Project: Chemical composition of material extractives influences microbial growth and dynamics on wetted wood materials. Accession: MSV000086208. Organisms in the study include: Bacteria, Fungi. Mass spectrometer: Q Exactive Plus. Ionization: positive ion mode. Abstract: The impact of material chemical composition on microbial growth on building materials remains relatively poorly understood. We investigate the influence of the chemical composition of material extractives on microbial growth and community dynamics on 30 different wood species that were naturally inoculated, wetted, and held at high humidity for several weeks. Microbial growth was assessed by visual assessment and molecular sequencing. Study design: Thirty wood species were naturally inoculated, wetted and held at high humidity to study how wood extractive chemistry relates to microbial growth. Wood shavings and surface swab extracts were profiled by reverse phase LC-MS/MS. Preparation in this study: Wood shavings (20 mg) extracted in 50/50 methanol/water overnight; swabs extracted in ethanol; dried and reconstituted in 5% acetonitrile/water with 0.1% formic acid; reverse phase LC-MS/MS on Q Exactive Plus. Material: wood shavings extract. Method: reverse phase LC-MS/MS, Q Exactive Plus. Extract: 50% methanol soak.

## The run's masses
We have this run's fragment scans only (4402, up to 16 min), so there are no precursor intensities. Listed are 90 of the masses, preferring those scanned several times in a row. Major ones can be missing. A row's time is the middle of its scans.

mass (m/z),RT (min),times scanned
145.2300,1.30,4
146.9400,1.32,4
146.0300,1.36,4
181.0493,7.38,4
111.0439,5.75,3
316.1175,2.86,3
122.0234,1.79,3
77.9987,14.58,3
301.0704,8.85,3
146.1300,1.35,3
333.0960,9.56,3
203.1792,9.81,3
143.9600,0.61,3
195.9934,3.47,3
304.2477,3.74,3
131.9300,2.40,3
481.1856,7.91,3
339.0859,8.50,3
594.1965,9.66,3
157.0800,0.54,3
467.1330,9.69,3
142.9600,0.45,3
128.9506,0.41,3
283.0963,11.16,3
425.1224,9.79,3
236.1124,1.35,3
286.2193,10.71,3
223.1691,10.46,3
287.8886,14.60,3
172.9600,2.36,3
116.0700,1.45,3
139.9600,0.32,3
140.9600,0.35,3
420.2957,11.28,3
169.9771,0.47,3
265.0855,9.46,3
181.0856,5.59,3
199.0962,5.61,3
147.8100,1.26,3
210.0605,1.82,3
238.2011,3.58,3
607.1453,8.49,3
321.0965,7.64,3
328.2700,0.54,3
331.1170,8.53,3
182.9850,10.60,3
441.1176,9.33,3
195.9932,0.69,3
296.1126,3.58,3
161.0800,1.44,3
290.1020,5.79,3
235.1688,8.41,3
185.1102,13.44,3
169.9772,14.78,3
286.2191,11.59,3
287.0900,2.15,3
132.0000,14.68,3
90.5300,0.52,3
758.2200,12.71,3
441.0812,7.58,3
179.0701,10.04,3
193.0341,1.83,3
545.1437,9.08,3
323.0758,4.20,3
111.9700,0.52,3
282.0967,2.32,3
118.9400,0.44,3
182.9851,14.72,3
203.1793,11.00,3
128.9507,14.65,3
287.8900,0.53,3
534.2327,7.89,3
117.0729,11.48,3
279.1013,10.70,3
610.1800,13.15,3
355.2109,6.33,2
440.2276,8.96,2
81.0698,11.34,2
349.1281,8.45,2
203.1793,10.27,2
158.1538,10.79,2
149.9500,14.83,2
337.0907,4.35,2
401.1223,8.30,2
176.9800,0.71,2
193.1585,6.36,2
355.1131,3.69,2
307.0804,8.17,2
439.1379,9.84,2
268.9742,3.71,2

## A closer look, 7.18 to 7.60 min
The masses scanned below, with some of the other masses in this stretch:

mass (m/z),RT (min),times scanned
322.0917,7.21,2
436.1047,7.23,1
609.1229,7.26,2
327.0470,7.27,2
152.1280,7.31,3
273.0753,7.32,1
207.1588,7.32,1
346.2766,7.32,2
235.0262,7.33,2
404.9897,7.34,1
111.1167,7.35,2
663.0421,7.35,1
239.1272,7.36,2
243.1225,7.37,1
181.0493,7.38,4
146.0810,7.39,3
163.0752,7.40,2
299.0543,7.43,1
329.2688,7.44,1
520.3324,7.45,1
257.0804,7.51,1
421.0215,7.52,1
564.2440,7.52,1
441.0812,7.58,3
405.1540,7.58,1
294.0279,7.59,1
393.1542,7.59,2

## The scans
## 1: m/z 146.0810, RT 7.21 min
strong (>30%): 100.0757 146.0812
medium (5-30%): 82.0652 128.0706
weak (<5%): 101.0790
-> Composition C6H12NO3+; not identified further. Likely class: Carboxylic acids and derivatives.

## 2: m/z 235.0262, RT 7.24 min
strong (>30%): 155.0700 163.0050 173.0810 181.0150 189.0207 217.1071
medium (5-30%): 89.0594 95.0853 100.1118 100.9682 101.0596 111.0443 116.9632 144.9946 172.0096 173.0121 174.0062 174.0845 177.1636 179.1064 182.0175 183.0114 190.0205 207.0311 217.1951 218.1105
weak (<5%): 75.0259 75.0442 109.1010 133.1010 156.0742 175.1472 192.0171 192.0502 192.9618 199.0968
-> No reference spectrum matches. No confident formula. Precursor loses CO to 207.0311, CH2O2 to 189.0207, SO3 to 155.0700. Low-mass fragments fit 155.0700 C8H11O3+, 111.0443 C6H7O2+, 101.0596 C5H9O2+, 95.0853 C7H11+, 89.0594 C4H9O2+.

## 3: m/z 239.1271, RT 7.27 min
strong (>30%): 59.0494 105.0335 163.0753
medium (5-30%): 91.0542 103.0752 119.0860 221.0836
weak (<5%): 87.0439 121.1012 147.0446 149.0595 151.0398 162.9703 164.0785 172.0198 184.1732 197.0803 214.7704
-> Ion C13H19O4+, likely [M+H]+ of C13H18O4; structure open.
Candidates for C13H18O4 [M+H]+, with the chance of each:
- 2-[2-(2-methoxyethoxy)ethoxy]-1-phenylethanone, COCCOCCOCC(=O)c1ccccc1 0.14
- 1-(2-hydroxypropoxy)propan-2-yl benzoate, CC(O)COCC(C)OC(=O)c1ccccc1 0.09
- other 0.77

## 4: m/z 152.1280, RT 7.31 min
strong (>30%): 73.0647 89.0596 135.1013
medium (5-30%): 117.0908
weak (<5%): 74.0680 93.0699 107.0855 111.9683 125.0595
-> Tentatively 2-(2-Ethoxyethoxy)ethanol, CCOCCOCCO (C6H14O3, [M+NH4]+). Likely class: Organooxygen compounds.
Candidates for C6H14O3 [M+NH4]+, with the chance of each:
- 2-(2-Ethoxyethoxy)ethanol, CCOCCOCCO 0.50
- other 0.50

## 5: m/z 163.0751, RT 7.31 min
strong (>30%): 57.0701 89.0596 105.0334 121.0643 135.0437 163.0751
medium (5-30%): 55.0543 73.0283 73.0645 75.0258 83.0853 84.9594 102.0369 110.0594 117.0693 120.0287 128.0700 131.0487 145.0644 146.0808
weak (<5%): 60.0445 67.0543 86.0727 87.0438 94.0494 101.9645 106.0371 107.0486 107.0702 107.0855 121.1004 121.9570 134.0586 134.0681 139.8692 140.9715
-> Composition C10H11O2+; not identified further. Possibly formed in the source.

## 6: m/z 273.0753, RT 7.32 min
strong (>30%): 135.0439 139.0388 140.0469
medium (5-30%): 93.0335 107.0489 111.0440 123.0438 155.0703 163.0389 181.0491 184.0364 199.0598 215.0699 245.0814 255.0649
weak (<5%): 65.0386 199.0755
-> Ion C15H13O5+, likely [M+H]+ of C15H12O5; structure open.

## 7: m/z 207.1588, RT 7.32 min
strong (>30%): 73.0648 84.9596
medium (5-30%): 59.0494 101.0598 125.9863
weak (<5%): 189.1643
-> Ion C10H23O4+, likely [M+H]+ of C10H22O4; structure open.
Candidates for C10H22O4 [M+H]+, with the chance of each:
- COCC(C)OCC(C)OCC(C)O 0.34
- 2-[2-(2-methoxypropoxy)propoxy]propan-1-ol, COC(C)COC(C)COC(C)CO 0.04
- other 0.62

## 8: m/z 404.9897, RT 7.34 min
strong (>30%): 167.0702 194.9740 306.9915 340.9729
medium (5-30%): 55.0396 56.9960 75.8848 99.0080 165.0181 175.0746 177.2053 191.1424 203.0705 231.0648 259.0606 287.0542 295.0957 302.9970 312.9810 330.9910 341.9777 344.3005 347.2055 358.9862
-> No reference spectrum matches. Ranked ion formulas (unconfirmed): C17H12Cl2NaO6+, score 0.16. Precursor loses CH2O2 + H2O to 340.9729. Low-mass fragments fit 167.0702 C9H11O3+, 99.0080 C4H3O3+.

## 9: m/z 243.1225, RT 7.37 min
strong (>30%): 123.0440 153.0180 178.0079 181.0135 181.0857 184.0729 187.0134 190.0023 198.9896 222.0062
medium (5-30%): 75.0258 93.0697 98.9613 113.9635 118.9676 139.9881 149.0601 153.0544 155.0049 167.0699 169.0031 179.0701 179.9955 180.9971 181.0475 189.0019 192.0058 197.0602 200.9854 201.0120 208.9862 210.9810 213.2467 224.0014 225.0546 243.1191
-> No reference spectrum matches. No confident formula. Low-mass fragments fit 153.0544 C8H9O3+, 123.0440 C7H7O2+, 93.0697 C7H9+.

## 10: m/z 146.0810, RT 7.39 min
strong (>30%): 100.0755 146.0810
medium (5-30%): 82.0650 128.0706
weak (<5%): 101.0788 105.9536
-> Composition C6H12NO3+; not identified further.

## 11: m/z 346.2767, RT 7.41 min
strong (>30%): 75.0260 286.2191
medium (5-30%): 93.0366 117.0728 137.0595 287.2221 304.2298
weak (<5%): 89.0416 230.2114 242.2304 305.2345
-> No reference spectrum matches. Ranked ion formulas (unconfirmed): C19H40NO2S+, score 0.22. Precursor loses C3H6 to 304.2298.

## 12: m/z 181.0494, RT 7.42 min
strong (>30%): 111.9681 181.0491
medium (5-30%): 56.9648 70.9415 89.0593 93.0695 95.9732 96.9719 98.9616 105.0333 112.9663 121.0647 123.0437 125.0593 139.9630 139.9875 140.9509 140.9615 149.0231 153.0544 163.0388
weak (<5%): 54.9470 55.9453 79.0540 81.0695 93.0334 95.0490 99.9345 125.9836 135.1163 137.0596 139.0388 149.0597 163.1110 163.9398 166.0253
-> Ion formula probably C9H9O4+. Much of the strong signal is not assigned to this ion.

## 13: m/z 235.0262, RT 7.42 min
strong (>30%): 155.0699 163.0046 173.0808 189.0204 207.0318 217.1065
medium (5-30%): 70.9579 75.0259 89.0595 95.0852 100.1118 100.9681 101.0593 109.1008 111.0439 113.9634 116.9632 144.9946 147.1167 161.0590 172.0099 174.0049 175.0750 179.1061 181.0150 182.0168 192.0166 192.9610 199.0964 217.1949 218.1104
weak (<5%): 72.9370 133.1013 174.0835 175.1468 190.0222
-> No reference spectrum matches. No confident formula. Precursor loses CO to 207.0318, CH2O2 to 189.0204, SO3 to 155.0699. Low-mass fragments fit 155.0699 C8H11O3+, 111.0439 C6H7O2+, 101.0593 C5H9O2+, 95.0852 C7H11+, 89.0595 C4H9O2+.

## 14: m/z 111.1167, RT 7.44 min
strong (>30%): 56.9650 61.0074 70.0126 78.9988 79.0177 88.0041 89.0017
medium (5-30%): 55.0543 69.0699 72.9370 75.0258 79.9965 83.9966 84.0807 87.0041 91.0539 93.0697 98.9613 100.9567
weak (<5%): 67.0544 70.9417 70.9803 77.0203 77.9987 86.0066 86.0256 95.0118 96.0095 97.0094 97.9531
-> Ion formula probably C8H15+. The call may need more than this one scan. Much of the strong signal is not assigned to this ion.

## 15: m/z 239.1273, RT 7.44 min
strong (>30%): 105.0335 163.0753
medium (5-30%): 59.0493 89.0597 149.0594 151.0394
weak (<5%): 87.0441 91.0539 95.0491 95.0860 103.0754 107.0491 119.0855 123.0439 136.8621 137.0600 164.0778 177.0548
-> Ion C13H19O4+, likely [M+H]+ of C13H18O4; structure open.
Candidates for C13H18O4 [M+H]+, with the chance of each:
- 2-[2-(2-methoxyethoxy)ethoxy]-1-phenylethanone, COCCOCCOCC(=O)c1ccccc1 0.14
- 1-(2-hydroxypropoxy)propan-2-yl benzoate, CC(O)COCC(C)OC(=O)c1ccccc1 0.09
- other 0.77

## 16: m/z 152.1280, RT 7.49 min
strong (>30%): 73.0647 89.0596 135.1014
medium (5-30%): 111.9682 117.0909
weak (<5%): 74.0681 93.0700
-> Tentatively 2-(2-Ethoxyethoxy)ethanol, CCOCCOCCO (C6H14O3, [M+NH4]+). Likely class: Organooxygen compounds.
Candidates for C6H14O3 [M+NH4]+, with the chance of each:
- 2-(2-Ethoxyethoxy)ethanol, CCOCCOCCO 0.50
- other 0.50

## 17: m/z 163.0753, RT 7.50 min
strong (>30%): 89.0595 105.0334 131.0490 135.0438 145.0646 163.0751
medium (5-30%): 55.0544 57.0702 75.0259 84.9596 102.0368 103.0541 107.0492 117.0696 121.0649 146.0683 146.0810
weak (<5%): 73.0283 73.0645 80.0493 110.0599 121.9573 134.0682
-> Composition C10H11O2+; not identified further. Possibly formed in the source.

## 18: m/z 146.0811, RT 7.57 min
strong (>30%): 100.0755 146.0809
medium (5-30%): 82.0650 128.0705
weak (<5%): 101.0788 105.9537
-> Composition C6H12NO3+; not identified further. Likely class: Carboxylic acids and derivatives.

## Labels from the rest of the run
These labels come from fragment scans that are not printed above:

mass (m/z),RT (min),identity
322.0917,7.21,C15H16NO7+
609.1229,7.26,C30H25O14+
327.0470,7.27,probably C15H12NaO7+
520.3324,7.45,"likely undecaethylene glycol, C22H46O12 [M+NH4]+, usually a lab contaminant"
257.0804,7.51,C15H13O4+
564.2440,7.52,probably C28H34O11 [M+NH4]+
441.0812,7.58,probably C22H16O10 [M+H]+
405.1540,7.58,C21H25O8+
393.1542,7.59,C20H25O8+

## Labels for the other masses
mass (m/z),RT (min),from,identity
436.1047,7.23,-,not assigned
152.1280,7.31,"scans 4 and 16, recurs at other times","tentatively 2-(2-Ethoxyethoxy)ethanol, C6H14O3 [M+NH4]+, usually a lab contaminant (perhaps background, or a peak's tail)"
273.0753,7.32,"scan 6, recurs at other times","probably C15H12O5 [M+H]+ (perhaps background, or a peak's tail)"
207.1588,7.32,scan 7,probably C10H22O4 [M+H]+
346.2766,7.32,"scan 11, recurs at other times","not assigned (perhaps background, or a peak's tail)"
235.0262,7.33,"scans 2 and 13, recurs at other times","not assigned (perhaps background, or a peak's tail)"
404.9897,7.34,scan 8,not assigned
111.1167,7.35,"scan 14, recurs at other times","tentatively C8H15+ (the spectrum may be mixed) (perhaps background, or a peak's tail)"
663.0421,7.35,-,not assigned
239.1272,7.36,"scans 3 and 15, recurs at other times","probably C13H18O4 [M+H]+ (perhaps background, or a peak's tail)"
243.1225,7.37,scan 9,not assigned
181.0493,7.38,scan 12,tentatively C9H9O4+ (the spectrum may be mixed)
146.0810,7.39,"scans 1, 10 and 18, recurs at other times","C6H12NO3+ (perhaps background, or a peak's tail)"
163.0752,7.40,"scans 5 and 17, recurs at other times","C10H11O2+ (perhaps background, or a peak's tail)"
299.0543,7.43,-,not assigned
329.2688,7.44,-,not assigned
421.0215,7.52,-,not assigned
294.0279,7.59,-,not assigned